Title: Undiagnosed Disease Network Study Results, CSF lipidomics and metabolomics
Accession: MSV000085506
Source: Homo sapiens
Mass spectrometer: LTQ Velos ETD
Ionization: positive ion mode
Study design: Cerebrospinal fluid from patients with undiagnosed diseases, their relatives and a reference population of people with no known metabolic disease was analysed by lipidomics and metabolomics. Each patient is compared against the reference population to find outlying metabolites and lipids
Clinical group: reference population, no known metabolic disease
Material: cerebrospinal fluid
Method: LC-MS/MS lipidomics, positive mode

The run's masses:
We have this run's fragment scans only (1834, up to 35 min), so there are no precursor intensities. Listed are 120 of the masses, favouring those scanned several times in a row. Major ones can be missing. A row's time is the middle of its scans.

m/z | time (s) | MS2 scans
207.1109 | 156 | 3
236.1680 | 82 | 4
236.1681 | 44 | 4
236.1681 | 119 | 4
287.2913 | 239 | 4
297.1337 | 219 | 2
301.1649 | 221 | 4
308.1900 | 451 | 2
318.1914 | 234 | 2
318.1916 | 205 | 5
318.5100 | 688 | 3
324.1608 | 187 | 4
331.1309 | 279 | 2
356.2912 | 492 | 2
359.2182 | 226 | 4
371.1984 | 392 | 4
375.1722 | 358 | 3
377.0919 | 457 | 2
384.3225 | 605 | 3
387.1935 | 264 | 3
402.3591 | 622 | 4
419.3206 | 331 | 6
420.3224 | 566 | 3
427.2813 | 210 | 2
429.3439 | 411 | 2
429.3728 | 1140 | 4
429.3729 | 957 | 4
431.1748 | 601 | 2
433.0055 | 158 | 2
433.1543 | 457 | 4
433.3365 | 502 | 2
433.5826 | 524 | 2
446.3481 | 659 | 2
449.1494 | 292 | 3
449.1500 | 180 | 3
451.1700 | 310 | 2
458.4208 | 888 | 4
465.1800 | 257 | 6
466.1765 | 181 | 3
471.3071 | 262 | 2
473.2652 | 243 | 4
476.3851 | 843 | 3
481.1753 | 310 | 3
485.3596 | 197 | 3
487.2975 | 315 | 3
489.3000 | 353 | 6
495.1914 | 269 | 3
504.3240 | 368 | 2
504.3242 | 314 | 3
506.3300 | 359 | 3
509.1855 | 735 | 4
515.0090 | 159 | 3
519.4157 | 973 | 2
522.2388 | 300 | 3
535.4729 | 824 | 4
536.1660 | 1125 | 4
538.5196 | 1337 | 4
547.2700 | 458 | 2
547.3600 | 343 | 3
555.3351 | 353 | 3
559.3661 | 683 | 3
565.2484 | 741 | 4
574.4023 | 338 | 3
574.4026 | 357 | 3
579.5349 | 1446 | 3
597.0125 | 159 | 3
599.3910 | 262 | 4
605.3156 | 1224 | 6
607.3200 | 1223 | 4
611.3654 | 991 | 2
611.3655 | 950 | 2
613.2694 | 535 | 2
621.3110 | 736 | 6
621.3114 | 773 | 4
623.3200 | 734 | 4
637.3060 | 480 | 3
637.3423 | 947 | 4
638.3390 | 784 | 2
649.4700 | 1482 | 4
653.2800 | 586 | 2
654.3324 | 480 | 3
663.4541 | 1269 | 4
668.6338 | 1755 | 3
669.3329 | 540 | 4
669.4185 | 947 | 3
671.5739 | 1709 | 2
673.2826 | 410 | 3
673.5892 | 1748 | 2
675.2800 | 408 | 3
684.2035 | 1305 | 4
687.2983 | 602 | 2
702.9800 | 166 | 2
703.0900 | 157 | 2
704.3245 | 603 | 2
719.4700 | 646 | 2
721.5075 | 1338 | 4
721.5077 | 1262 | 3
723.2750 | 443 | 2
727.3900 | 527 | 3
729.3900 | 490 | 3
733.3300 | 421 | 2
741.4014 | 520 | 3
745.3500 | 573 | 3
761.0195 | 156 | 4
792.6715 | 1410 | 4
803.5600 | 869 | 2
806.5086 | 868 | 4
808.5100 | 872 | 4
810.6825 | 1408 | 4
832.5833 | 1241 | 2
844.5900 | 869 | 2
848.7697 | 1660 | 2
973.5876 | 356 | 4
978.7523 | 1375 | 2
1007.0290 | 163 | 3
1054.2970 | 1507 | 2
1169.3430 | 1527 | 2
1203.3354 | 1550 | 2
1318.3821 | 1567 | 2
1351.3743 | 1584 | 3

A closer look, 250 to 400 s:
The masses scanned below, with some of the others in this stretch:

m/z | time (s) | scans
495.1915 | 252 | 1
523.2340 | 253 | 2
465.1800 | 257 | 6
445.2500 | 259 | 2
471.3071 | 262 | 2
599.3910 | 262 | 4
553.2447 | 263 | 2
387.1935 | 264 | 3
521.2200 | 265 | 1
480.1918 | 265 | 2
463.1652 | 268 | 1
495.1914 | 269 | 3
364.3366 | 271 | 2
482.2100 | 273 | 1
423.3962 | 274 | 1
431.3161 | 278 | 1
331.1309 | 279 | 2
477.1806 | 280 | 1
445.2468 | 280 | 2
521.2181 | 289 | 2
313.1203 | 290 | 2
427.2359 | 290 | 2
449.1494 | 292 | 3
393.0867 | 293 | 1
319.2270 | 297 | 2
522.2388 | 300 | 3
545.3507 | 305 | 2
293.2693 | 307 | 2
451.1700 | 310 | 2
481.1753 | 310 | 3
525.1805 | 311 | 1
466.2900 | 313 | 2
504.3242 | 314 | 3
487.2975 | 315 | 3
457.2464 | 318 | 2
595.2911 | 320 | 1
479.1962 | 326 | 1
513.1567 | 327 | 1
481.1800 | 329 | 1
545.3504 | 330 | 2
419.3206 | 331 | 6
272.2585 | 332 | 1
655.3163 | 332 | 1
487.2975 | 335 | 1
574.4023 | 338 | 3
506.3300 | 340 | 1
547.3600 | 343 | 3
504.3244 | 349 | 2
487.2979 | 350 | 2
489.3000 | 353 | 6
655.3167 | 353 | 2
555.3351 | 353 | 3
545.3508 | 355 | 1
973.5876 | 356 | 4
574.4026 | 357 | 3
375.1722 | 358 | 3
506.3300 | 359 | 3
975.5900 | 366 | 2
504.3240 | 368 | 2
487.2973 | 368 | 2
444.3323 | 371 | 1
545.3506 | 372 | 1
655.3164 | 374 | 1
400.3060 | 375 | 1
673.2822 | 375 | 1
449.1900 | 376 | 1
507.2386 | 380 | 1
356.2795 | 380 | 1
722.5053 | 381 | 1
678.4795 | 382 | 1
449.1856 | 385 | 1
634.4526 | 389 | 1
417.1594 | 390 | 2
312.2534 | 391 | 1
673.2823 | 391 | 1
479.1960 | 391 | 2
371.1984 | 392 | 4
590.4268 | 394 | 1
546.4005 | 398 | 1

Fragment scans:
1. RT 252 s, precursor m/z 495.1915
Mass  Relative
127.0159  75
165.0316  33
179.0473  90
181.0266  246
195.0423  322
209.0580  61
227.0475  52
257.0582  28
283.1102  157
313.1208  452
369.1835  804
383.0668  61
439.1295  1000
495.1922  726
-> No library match. Candidate ion formulas, none certain: C21H37O9P2+ 0.78. The first would be C21H36O9P2 as [M+H]+. Assuming C21H37O9P2+: peaks explained: 439.1295 C17H29O9P2+, 383.0668 C13H21O9P2+, 369.1835 C19H30O5P+, 313.1208 C15H22O5P+, 283.1102 C14H20O4P+, 227.0475 C10H12O4P+, 209.0580 C7H14O5P+, 195.0423 C6H12O5P+, 181.0266 C5H10O5P+, 179.0473 C6H12O4P+, 127.0159 C2H8O4P+. Precursor loses C4H8 to 439.1295.

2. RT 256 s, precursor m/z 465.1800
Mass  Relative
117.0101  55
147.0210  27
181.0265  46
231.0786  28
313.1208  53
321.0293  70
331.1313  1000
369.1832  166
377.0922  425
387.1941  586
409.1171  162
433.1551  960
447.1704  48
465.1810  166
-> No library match. Candidate ion formulas, none certain: C20H35O8P2+ 0.58. The first would be C20H34O8P2 as [M+H]+. Assuming C20H35O8P2+: peaks explained: 447.1704 C20H33O7P2+, 433.1551 C19H31O7P2+, 409.1171 C16H27O8P2+, 377.0922 C15H23O7P2+, 369.1832 C19H30O5P+, 321.0293 C11H15O7P2+, 313.1208 C15H22O5P+, 181.0265 C5H10O5P+. Precursor loses CH4O to 433.1551, C4H8 to 409.1171.

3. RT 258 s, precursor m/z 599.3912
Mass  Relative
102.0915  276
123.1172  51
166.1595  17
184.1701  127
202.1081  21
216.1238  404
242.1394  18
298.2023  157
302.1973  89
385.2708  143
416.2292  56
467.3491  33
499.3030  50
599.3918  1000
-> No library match. Candidate ion formulas, none certain: C31H55N2O9+ 0.39. By mass alone: 123.1172 C9H15+, 102.0915 C5H12NO+.

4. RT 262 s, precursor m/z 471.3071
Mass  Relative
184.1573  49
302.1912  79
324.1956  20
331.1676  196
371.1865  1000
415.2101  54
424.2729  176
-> Best ion formula, uncertain: C24H43N2O7+. This scan alone may not settle the call. Some main peaks are unassigned, so the spectrum may be mixed.

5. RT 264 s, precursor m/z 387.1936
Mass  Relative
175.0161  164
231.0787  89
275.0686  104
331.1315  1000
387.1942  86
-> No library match. Candidate ion formulas, none certain: C19H32O6P+ 0.55. The first would be C19H31O6P as [M+H]+. Assuming C19H32O6P+: fragment formulas: 331.1315 C15H24O6P+, 275.0686 C11H16O6P+, 231.0787 C10H16O4P+, 175.0161 C6H8O4P+. Precursor loses C4H8 to 331.1315.

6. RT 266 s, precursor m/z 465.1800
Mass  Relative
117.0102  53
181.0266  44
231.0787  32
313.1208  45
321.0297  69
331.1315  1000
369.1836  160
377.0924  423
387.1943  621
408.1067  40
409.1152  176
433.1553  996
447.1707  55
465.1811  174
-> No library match. Candidate ion formulas, none certain: C20H35O8P2+ 0.51. The first would be C20H34O8P2 as [M+H]+. Assuming C20H35O8P2+: peaks explained: 447.1707 C20H33O7P2+, 433.1553 C19H31O7P2+, 377.0924 C15H23O7P2+, 369.1836 C19H30O5P+, 321.0297 C11H15O7P2+, 313.1208 C15H22O5P+, 181.0266 C5H10O5P+. Precursor loses CH4O to 433.1553.

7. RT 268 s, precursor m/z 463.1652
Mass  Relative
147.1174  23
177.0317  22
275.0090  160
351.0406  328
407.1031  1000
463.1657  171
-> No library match. Candidate ion formulas, none certain: C21H27N4O6S+ 0.27. Precursor loses C4H8 to 407.1031.

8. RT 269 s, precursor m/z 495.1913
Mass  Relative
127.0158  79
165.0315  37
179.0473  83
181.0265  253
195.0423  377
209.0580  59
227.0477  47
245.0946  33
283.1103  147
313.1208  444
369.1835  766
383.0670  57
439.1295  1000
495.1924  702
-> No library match. Candidate ion formulas, none certain: C21H37O9P2+ 0.62. The first would be C21H36O9P2 as [M+H]+. Assuming C21H37O9P2+: fragment formulas: 439.1295 C17H29O9P2+, 383.0670 C13H21O9P2+, 369.1835 C19H30O5P+, 313.1208 C15H22O5P+, 283.1103 C14H20O4P+, 227.0477 C10H12O4P+, 209.0580 C7H14O5P+, 195.0423 C6H12O5P+, 181.0265 C5H10O5P+, 179.0473 C6H12O4P+, 127.0158 C2H8O4P+. Precursor loses C4H8 to 439.1295.

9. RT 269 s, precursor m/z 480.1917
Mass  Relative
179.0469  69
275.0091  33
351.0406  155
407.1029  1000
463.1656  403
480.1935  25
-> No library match. Formula: undetermined. Precursor loses NH3 to 463.1656.

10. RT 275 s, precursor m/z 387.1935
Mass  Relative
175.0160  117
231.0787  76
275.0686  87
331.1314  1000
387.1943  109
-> Best ion formula, uncertain: C22H23N6O+. Another ion of the same compound would help confirm this.
Fragment ions:
- 387.1943 C22H23N6O+ (precursor)
- 331.1314 C18H15N6O+ loss of C4H8

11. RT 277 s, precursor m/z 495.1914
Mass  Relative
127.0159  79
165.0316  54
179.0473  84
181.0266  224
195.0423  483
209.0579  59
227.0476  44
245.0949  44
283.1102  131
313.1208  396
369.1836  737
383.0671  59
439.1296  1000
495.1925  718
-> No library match. Candidate ion formulas, none certain: C21H37O9P2+ 0.61. The first would be C21H36O9P2 as [M+H]+. Assuming C21H37O9P2+: fragments: 439.1296 C17H29O9P2+, 383.0671 C13H21O9P2+, 369.1836 C19H30O5P+, 313.1208 C15H22O5P+, 283.1102 C14H20O4P+, 245.0949 C11H18O4P+, 227.0476 C10H12O4P+, 209.0579 C7H14O5P+, 195.0423 C6H12O5P+, 181.0266 C5H10O5P+, 179.0473 C6H12O4P+, 165.0316 C5H10O4P+, 127.0159 C2H8O4P+. Precursor loses C4H8 to 439.1296.

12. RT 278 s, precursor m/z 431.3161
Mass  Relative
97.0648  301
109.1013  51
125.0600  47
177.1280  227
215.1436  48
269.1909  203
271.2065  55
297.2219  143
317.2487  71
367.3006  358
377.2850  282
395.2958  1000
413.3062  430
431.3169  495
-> [M+H]+ of C27H42O4; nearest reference CC(CCCC(C)C1CCC2C3C(O)CC4=CC(=O)CCC4(C)C3CCC12C)C(=O)O, or a close isomer. The isomer CC(CCCC(C)C1CCC2C3C(O)C=C4CC(=O)CCC4(C)C3CCC12C)C(=O)O fits about as well. (Lipids and lipid-like molecules > Steroids and steroid derivatives).
Fragment ions:
- 431.3169 C27H43O4+ (precursor)
- 413.3062 C27H41O3+ loss of H2O
- 395.2958 C27H39O2+ loss of 2 H2O
- 377.2850 C27H37O+ loss of 3 H2O
- 367.3006 C26H39O+ loss of CH2O2 + H2O
- 317.2487 C21H33O2+
- 297.2219 C21H29O+
- 271.2065 C19H27O+
- 269.1909 C19H25O+
- 215.1436 C15H19O+
- 177.1280 C12H17O+
- 125.0600 C7H9O2+
- 109.1013 C8H13+
- 97.0648 C6H9O+

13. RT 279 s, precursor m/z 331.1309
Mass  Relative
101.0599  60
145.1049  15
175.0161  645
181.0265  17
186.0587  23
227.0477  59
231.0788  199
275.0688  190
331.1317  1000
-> Best ion formula, uncertain: C15H24O6P+.
Fragment ions:
- 331.1317 C15H24O6P+ (precursor)
- 275.0688 C11H16O6P+ loss of C4H8
- 231.0788 C10H16O4P+
- 227.0477 C10H12O4P+
- 175.0161 C6H8O4P+
- 101.0599 C5H9O2+
Chance of each structure for C15H23O6P [M+H]+:
- CCCCOP(=O)(OCC1(CO)COC1)Oc1ccccc1 (in silico): 0.15
- something else: 0.85

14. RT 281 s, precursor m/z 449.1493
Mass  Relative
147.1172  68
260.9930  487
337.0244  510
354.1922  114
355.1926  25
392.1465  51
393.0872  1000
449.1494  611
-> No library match. Formula: undetermined. Precursor loses C4H8 to 393.0872. By mass alone: 147.1172 C11H15+.

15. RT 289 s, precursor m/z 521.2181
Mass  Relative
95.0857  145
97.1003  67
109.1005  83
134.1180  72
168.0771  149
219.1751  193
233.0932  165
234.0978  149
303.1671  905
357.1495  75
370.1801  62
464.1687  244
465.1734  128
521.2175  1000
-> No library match. Formula: undetermined. By mass alone: 168.0771 C7H10N3O2+, 134.1180 C6H16NO2+, 95.0857 C7H11+.

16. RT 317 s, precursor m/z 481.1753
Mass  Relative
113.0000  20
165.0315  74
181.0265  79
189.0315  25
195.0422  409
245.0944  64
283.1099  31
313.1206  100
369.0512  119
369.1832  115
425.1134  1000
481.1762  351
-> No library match. Candidate ion formulas, none certain: C20H35O9P2+ 0.42; C25H31NaO6P+ 0.16. Precursor loses C4H8 to 425.1134.

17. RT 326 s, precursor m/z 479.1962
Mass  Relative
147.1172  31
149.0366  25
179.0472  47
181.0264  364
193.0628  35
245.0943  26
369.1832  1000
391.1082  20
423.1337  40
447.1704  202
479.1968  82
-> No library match. Candidate ion formulas, none certain: C21H37O8P2+ 0.37. Precursor loses CH4O to 447.1704.

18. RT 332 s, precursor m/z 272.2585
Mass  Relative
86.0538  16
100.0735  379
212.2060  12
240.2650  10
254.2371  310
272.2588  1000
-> The ion is C16H34NO2+. This scan alone may not settle the call.

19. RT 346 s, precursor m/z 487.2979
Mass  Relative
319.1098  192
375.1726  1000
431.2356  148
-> [M+H]+ of C29H43O4P; best candidate, uncertain: CC(C)(C)c1cc2c(c(C(C)(C)C)c1)OP(=O)(O)Oc1c(cc(C(C)(C)C)cc1C(C)(C)C)C2. Likely class: Organic phosphoric acids and derivatives.
Fragment ions:
- 431.2356 C25H36O4P+ loss of C4H8
- 375.1726 C21H28O4P+
- 319.1098 C17H20O4P+
Chance of each structure for C29H43O4P [M+H]+:
- CC(C)(C)c1cc2c(c(C(C)(C)C)c1)OP(=O)(O)Oc1c(cc(C(C)(C)C)cc1C(C)(C)C)C2: 0.54
- CC(C)(C)c1ccc2c(C(C)(C)C)c1Cc1c(C(C)(C)C)ccc(c1C(C)(C)C)OP(=O)(O)O2: 0.04
- COP1(=O)Oc2c(cc(C(C)(C)C)cc2C(C)(C)C)-c2cc(C(C)(C)C)cc(C(C)(C)C)c2O1: 0.04
- CC(C)(C)c1cc2c(c(C(C)(C)C)c1)Cc1c(cc(C(C)(C)C)cc1C(C)(C)C)OP(=O)(O)O2: 0.04
- something else: 0.34

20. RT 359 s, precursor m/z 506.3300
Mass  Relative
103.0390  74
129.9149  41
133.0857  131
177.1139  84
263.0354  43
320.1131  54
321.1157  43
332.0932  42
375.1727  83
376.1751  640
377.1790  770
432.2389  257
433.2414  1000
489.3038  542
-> Best ion formula, uncertain: C29H47NO4P+. The selected precursor is its M+2 isotope peak.

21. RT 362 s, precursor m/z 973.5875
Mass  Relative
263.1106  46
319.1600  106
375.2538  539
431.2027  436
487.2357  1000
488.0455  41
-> Best ion formula, uncertain: C58H87O8P2+. This scan alone may not settle the call.
Fragment ions:
- 431.2027 C31H27O2+
- 375.2538 C23H35O4+

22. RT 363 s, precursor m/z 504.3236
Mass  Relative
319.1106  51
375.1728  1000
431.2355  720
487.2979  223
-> Best ion formula, uncertain: C29H47NO4P+.
Fragment ions:
- 487.2979 C29H44O4P+ loss of NH3
- 431.2355 C25H36O4P+ loss of C4H11N
- 375.1728 C21H28O4P+
- 319.1106 C17H20O4P+
Chance of each structure for C29H43O4P [M+NH4]+:
- CC(C)(C)c1cc2c(c(C(C)(C)C)c1)OP(=O)(O)Oc1c(cc(C(C)(C)C)cc1C(C)(C)C)C2: 0.47
- something else: 0.53

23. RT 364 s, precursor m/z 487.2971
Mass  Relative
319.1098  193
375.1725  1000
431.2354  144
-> [M+H]+ of C29H43O4P; best candidate, uncertain: CC(C)(C)c1cc2c(c(C(C)(C)C)c1)OP(=O)(O)Oc1c(cc(C(C)(C)C)cc1C(C)(C)C)C2. Likely class: Organic phosphoric acids and derivatives.
Fragment ions:
- 431.2354 C25H36O4P+ loss of C4H8
- 375.1725 C21H28O4P+
- 319.1098 C17H20O4P+
Chance of each structure for C29H43O4P [M+H]+:
- CC(C)(C)c1cc2c(c(C(C)(C)C)c1)OP(=O)(O)Oc1c(cc(C(C)(C)C)cc1C(C)(C)C)C2: 0.54
- CC(C)(C)c1ccc2c(C(C)(C)C)c1Cc1c(C(C)(C)C)ccc(c1C(C)(C)C)OP(=O)(O)O2: 0.04
- COP1(=O)Oc2c(cc(C(C)(C)C)cc2C(C)(C)C)-c2cc(C(C)(C)C)cc(C(C)(C)C)c2O1: 0.04
- CC(C)(C)c1cc2c(c(C(C)(C)C)c1)Cc1c(cc(C(C)(C)C)cc1C(C)(C)C)OP(=O)(O)O2: 0.04
- something else: 0.34

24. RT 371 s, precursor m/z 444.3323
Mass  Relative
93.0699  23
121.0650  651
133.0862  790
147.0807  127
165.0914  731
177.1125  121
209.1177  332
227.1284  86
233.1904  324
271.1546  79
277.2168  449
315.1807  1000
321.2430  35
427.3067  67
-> Likely CC(C)(C)CC(C)(C)c1ccc(OCCOCCOCCOCCOCCO)cc1 (C24H42O6, [M+NH4]+). Likely class: Benzene and substituted derivatives.
Fragment ions:
- 427.3067 C24H43O6+ loss of NH3
- 315.1807 C16H27O6+
- 271.1546 C14H23O5+
- 233.1904 C16H25O+
- 227.1284 C12H19O4+
- 209.1177 C12H17O3+
- 165.0914 C10H13O2+
- 147.0807 C10H11O+
- 121.0650 C8H9O+
Chance of each structure for C24H42O6 [M+NH4]+:
- CC(C)(C)CC(C)(C)c1ccc(OCCOCCOCCOCCOCCO)cc1: 0.71
- CCCCCC(C)(C)c1ccc(OCCOCCOCCOCCOCCO)cc1: 0.04
- something else: 0.25

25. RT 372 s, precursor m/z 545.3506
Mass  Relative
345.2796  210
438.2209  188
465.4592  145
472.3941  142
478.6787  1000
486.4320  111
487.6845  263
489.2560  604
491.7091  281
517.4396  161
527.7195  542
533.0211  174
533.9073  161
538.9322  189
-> Best ion formula, uncertain: C31H50N2O4P+. Another ion of the same compound would help confirm this. Some main peaks are unassigned, so the spectrum may be mixed.

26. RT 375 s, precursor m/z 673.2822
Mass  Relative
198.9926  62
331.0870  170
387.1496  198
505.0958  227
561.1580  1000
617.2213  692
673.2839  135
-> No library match. Candidate ion formulas, none certain: C33H46NaO13+ 0.31. Precursor loses C4H8 to 617.2213.

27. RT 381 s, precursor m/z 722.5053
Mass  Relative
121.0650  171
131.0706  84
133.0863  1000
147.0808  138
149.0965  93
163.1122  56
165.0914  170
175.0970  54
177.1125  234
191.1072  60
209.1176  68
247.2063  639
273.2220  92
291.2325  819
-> Tentatively CCCCCCCCCc1ccc(OCCOCCOCCOCCOCCOCCOCCOCCOCCOCCOCCO)cc1 or a related isomer (C37H68O12, [M+NH4]+). Likely class: Phenol ethers.
Fragment ions:
- 291.2325 C19H31O2+
- 273.2220 C19H29O+
- 247.2063 C17H27O+
- 209.1176 C12H17O3+
- 191.1072 C12H15O2+
- 177.1125 C8H17O4+
- 175.0970 C8H15O4+
- 165.0914 C10H13O2+
- 163.1122 C11H15O+
- 149.0965 C10H13O+
- 147.0808 C10H11O+
- 133.0863 C6H13O3+
- 131.0706 C6H11O3+
- 121.0650 C8H9O+
Chance of each structure for C37H68O12 [M+NH4]+:
- CCCCCCCCCc1ccc(OCCOCCOCCOCCOCCOCCOCCOCCOCCOCCOCCO)cc1: 0.39
- CCCCCCC(C)(C)c1ccc(OCCOCCOCCOCCOCCOCCOCCOCCOCCOCCOCCO)cc1: 0.05
- CCC(C)CCC(CC)c1ccc(OCCOCCOCCOCCOCCOCCOCCOCCOCCOCCOCCO)cc1: 0.05
- CCCCCC(C)(CC)c1ccc(OCCOCCOCCOCCOCCOCCOCCOCCOCCOCCOCCO)cc1: 0.04
- something else: 0.47

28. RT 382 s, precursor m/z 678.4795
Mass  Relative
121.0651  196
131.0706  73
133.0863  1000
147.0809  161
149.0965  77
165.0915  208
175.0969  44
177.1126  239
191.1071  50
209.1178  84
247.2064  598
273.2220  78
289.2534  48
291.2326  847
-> Tentatively CCCCCCCCCc1ccc(OCCOCCOCCOCCOCCOCCOCCOCCOCCOCCO)cc1 or a related isomer (C35H64O11, [M+NH4]+). Likely class: Phenol ethers.
Fragment ions:
- 291.2326 C19H31O2+
- 289.2534 C20H33O+
- 273.2220 C19H29O+
- 247.2064 C17H27O+
- 209.1178 C12H17O3+
- 191.1071 C12H15O2+
- 177.1126 C8H17O4+
- 175.0969 C8H15O4+
- 165.0915 C10H13O2+
- 149.0965 C10H13O+
- 147.0809 C10H11O+
- 133.0863 C6H13O3+
- 131.0706 C6H11O3+
- 121.0651 C8H9O+
Chance of each structure for C35H64O11 [M+NH4]+:
- CCCCCCCCCc1ccc(OCCOCCOCCOCCOCCOCCOCCOCCOCCOCCO)cc1: 0.34
- CC(C)CC(C)CC(C)c1ccc(OCCOCCOCCOCCOCCOCCOCCOCCOCCOCCO)cc1: 0.06
- CCC(C)CCC(CC)c1ccc(OCCOCCOCCOCCOCCOCCOCCOCCOCCOCCO)cc1: 0.06
- CCCCCCC(C)(C)c1ccc(OCCOCCOCCOCCOCCOCCOCCOCCOCCOCCO)cc1: 0.04
- CC(C)CCCCCCc1ccc(OCCOCCOCCOCCOCCOCCOCCOCCOCCOCCO)cc1: 0.03
- something else: 0.47

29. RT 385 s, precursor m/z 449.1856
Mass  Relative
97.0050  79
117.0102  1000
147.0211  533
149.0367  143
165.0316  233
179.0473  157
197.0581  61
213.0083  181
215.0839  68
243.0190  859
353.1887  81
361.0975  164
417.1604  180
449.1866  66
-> Best ion formula, uncertain: C20H35O7P2+.
Fragment ions:
- 449.1866 C20H35O7P2+ (precursor)
- 417.1604 C19H31O6P2+ loss of CH4O
- 361.0975 C15H23O6P2+ loss of C5H12O
- 353.1887 C19H30O4P+ loss of CH5O3P
- 243.0190 C6H13O6P2+
- 215.0839 C10H16O3P+
- 213.0083 C5H11O5P2+
- 179.0473 C6H12O4P+
- 165.0316 C5H10O4P+
- 149.0367 C5H10O3P+
- 147.0211 C5H8O3P+
- 97.0050 CH6O3P+

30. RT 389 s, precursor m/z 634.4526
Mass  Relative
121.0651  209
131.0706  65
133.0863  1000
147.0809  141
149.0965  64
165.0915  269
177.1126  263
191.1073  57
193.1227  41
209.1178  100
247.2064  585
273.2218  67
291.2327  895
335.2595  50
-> [M+NH4]+ of C33H60O10; best candidate, uncertain: Nonoxynol-9, CCCCCCCCCc1ccc(OCCOCCOCCOCCOCCOCCOCCOCCOCCO)cc1. Likely class: Phenol ethers.
Fragment ions:
- 335.2595 C21H35O3+
- 291.2327 C19H31O2+
- 273.2218 C19H29O+
- 247.2064 C17H27O+
- 209.1178 C12H17O3+
- 193.1227 C12H17O2+
- 191.1073 C12H15O2+
- 177.1126 C8H17O4+
- 165.0915 C10H13O2+
- 149.0965 C10H13O+
- 147.0809 C10H11O+
- 133.0863 C6H13O3+
- 131.0706 C6H11O3+
- 121.0651 C8H9O+
Chance of each structure for C33H60O10 [M+NH4]+:
- Nonoxynol-9, CCCCCCCCCc1ccc(OCCOCCOCCOCCOCCOCCOCCOCCOCCO)cc1: 0.52
- CCC(C)CCC(CC)c1ccc(OCCOCCOCCOCCOCCOCCOCCOCCOCCO)cc1: 0.07
- CCC(C)CC(C)(CC)c1ccc(OCCOCCOCCOCCOCCOCCOCCOCCOCCO)cc1: 0.06
- CCCCCCC(C)(C)c1ccc(OCCOCCOCCOCCOCCOCCOCCOCCOCCO)cc1: 0.05
- something else: 0.30

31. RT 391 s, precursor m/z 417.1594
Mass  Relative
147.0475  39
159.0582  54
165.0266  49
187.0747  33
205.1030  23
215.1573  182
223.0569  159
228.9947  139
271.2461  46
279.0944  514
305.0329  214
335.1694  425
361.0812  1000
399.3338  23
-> Best ion formula, uncertain: C19H31O6P2+. This scan alone may not settle the call.

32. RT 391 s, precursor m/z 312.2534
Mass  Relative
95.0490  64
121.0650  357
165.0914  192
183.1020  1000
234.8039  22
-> [M+NH4]+ of C18H30O3; best candidate, uncertain: NP-40, CC(C)(C)CC(C)(C)c1ccc(OCCOCCO)cc1.
Fragment ions:
- 183.1020 C10H15O3+
- 165.0914 C10H13O2+
- 121.0650 C8H9O+
- 95.0490 C6H7O+
Chance of each structure for C18H30O3 [M+NH4]+:
- NP-40, CC(C)(C)CC(C)(C)c1ccc(OCCOCCO)cc1: 0.55
- something else: 0.45

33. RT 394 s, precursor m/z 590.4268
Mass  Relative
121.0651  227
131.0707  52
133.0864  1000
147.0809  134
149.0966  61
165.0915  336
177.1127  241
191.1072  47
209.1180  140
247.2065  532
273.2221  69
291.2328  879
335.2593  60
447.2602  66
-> Tentatively CCCCCCCCCc1ccc(OCCOCCOCCOCCOCCOCCOCCOCCO)cc1 or a related isomer (C31H56O9, [M+NH4]+).
Fragment ions:
- 447.2602 C22H39O9+
- 291.2328 C19H31O2+
- 273.2221 C19H29O+
- 247.2065 C17H27O+
- 209.1180 C12H17O3+
- 191.1072 C12H15O2+
- 165.0915 C10H13O2+
- 149.0966 C10H13O+
- 147.0809 C10H11O+
- 131.0707 C6H11O3+
- 121.0651 C8H9O+
Chance of each structure for C31H56O9 [M+NH4]+:
- CCCCCCCCCc1ccc(OCCOCCOCCOCCOCCOCCOCCOCCO)cc1: 0.32
- CCCCCCC(C)(C)c1ccc(OCCOCCOCCOCCOCCOCCOCCOCCO)cc1: 0.06
- CCC(C)CCC(CC)c1ccc(OCCOCCOCCOCCOCCOCCOCCOCCO)cc1: 0.04
- CCCCC(CCCC)c1ccc(OCCOCCOCCOCCOCCOCCOCCOCCO)cc1: 0.04
- CCCCCC(C)(CC)c1ccc(OCCOCCOCCOCCOCCOCCOCCOCCO)cc1: 0.03
- something else: 0.51

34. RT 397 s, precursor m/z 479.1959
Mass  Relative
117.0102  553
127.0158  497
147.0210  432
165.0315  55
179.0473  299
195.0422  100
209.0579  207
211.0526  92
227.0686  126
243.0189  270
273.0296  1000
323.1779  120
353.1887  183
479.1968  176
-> Likely formula C21H36O8P2 ([M+H]+, ion C21H37O8P2+).
Fragment ions:
- 479.1968 C21H37O8P2+ (precursor)
- 353.1887 C19H30O4P+
- 323.1779 C18H28O3P+
- 273.0296 C7H15O7P2+
- 243.0189 C6H13O6P2+
- 211.0526 C10H12O3P+
- 209.0579 C7H14O5P+
- 195.0422 C6H12O5P+
- 179.0473 C6H12O4P+
- 165.0315 C5H10O4P+
- 147.0210 C5H8O3P+
- 127.0158 C2H8O4P+
Chance of each structure for C21H36O8P2 [M+H]+:
- COP(=O)(OC)OCC1(CO)COP(Oc2ccc(C(C)(C)C)cc2C(C)(C)C)OC1 (in silico): 0.13
- something else: 0.87

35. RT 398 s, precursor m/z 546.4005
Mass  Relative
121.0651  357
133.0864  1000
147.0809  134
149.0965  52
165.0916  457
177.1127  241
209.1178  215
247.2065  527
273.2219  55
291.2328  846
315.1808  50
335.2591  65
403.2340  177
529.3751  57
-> Tentatively CCCCCCCCCc1ccc(OCCOCCOCCOCCOCCOCCOCCO)cc1 or a related isomer (C29H52O8, [M+NH4]+).
Fragment ions:
- 529.3751 C29H53O8+ loss of NH3
- 403.2340 C20H35O8+
- 315.1808 C16H27O6+
- 291.2328 C19H31O2+
- 273.2219 C19H29O+
- 247.2065 C17H27O+
- 209.1178 C12H17O3+
- 165.0916 C10H13O2+
- 149.0965 C10H13O+
- 147.0809 C10H11O+
- 121.0651 C8H9O+
Chance of each structure for C29H52O8 [M+NH4]+:
- CCCCCCCCCc1ccc(OCCOCCOCCOCCOCCOCCOCCO)cc1: 0.21
- CCCCCCC(C)(C)c1ccc(OCCOCCOCCOCCOCCOCCOCCO)cc1: 0.17
- something else: 0.62

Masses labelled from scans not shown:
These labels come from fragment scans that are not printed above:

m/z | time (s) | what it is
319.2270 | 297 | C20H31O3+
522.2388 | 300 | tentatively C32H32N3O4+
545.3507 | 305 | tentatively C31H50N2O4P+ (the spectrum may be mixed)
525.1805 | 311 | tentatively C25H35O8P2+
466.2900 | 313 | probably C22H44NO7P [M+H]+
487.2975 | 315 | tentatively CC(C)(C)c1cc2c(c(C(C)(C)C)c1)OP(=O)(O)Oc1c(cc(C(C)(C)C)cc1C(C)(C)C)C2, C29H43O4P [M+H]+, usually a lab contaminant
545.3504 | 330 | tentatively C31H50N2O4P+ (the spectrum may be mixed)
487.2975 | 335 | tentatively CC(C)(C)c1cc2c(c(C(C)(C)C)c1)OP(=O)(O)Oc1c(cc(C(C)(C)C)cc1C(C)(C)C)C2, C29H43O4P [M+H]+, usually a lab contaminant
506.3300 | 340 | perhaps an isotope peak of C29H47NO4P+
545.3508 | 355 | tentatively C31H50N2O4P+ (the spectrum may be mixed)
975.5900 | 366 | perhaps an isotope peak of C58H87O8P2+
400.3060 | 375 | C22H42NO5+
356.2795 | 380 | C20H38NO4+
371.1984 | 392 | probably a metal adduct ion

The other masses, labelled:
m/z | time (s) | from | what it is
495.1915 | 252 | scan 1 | unassigned
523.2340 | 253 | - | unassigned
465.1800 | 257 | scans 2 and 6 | unassigned
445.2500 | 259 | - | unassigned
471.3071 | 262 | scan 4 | tentatively C24H43N2O7+ (the spectrum may be mixed)
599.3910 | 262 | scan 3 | unassigned
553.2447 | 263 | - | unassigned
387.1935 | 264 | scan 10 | tentatively C22H23N6O+
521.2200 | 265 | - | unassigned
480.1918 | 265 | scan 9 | unassigned
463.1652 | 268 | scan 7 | unassigned
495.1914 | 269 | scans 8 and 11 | unassigned
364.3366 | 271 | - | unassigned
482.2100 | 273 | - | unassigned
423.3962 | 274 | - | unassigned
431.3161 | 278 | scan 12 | tentatively CC(CCCC(C)C1CCC2C3C(O)CC4=CC(=O)CCC4(C)C3CCC12C)C(=O)O or an isomer, C27H42O4 [M+H]+
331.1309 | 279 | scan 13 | tentatively C15H24O6P+
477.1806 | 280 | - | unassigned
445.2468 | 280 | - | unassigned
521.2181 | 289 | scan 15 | unassigned
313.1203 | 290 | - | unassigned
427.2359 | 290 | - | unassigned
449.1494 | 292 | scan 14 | unassigned
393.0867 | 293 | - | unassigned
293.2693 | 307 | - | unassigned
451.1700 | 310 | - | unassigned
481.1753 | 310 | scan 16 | unassigned
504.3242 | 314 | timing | probably [M+NH4]+ of the molecule that gives 487.2975 (C29H43O4P), usually a lab contaminant
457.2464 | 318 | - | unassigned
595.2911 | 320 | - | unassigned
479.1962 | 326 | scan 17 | unassigned
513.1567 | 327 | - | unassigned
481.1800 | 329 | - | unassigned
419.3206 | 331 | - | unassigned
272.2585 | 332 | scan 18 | probably C16H34NO2+
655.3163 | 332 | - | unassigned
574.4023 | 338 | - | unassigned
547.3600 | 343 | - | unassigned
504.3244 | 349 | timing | probably [M+NH4]+ of the molecule that gives 487.2979 (C29H43O4P), usually a lab contaminant
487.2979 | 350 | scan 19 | tentatively CC(C)(C)c1cc2c(c(C(C)(C)C)c1)OP(=O)(O)Oc1c(cc(C(C)(C)C)cc1C(C)(C)C)C2, C29H43O4P [M+H]+, usually a lab contaminant
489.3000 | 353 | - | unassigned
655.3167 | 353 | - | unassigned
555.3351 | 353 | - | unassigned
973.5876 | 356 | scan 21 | tentatively C58H87O8P2+
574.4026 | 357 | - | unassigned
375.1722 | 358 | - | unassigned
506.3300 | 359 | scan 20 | perhaps an isotope peak of C29H47NO4P+
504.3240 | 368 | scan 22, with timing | probably [M+NH4]+ of the molecule that gives 487.2973 (C29H43O4P), usually a lab contaminant
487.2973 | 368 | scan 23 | tentatively CC(C)(C)c1cc2c(c(C(C)(C)C)c1)OP(=O)(O)Oc1c(cc(C(C)(C)C)cc1C(C)(C)C)C2, C29H43O4P [M+H]+, usually a lab contaminant
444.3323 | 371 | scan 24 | likely CC(C)(C)CC(C)(C)c1ccc(OCCOCCOCCOCCOCCO)cc1, C24H42O6 [M+NH4]+, usually a lab contaminant
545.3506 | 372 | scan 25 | tentatively C31H50N2O4P+ (the spectrum may be mixed)
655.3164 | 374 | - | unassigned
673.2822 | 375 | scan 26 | unassigned
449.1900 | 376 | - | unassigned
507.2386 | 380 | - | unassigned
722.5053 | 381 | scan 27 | tentatively CCCCCCCCCc1ccc(OCCOCCOCCOCCOCCOCCOCCOCCOCCOCCOCCO)cc1 or an isomer, C37H68O12 [M+NH4]+, usually a lab contaminant
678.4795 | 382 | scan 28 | tentatively CCCCCCCCCc1ccc(OCCOCCOCCOCCOCCOCCOCCOCCOCCOCCO)cc1 or an isomer, C35H64O11 [M+NH4]+, usually a lab contaminant
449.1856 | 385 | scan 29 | tentatively C20H35O7P2+
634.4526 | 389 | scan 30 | tentatively Nonoxynol-9, C33H60O10 [M+NH4]+, usually a lab contaminant
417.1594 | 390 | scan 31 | tentatively C19H31O6P2+
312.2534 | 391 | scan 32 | tentatively NP-40, C18H30O3 [M+NH4]+, usually a lab contaminant
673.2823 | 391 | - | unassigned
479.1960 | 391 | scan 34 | probably C21H36O8P2 [M+H]+
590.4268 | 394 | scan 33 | tentatively CCCCCCCCCc1ccc(OCCOCCOCCOCCOCCOCCOCCOCCO)cc1 or an isomer, C31H56O9 [M+NH4]+, usually a lab contaminant
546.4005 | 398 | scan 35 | tentatively CCCCCCCCCc1ccc(OCCOCCOCCOCCOCCOCCOCCO)cc1 or an isomer, C29H52O8 [M+NH4]+, usually a lab contaminant

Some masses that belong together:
- At 315 s, 2 masses probably come from one molecule, tentatively CC(C)(C)c1cc2c(c(C(C)(C)C)c1)OP(=O)(O)Oc1c(cc(C(C)(C)C)cc1C(C)(C)C)C2 (C29H43O4P), usually a lab contaminant: 487.2975 [M+H]+ and 504.3242 [M+NH4]+.
- At 350 s, 2 masses probably come from one molecule, tentatively CC(C)(C)c1cc2c(c(C(C)(C)C)c1)OP(=O)(O)Oc1c(cc(C(C)(C)C)cc1C(C)(C)C)C2 (C29H43O4P), usually a lab contaminant: 487.2979 [M+H]+ and 504.3244 [M+NH4]+.
- At 368 s, 2 masses probably come from one molecule, tentatively CC(C)(C)c1cc2c(c(C(C)(C)C)c1)OP(=O)(O)Oc1c(cc(C(C)(C)C)cc1C(C)(C)C)C2 (C29H43O4P), usually a lab contaminant: 487.2973 [M+H]+ and 504.3240 [M+NH4]+.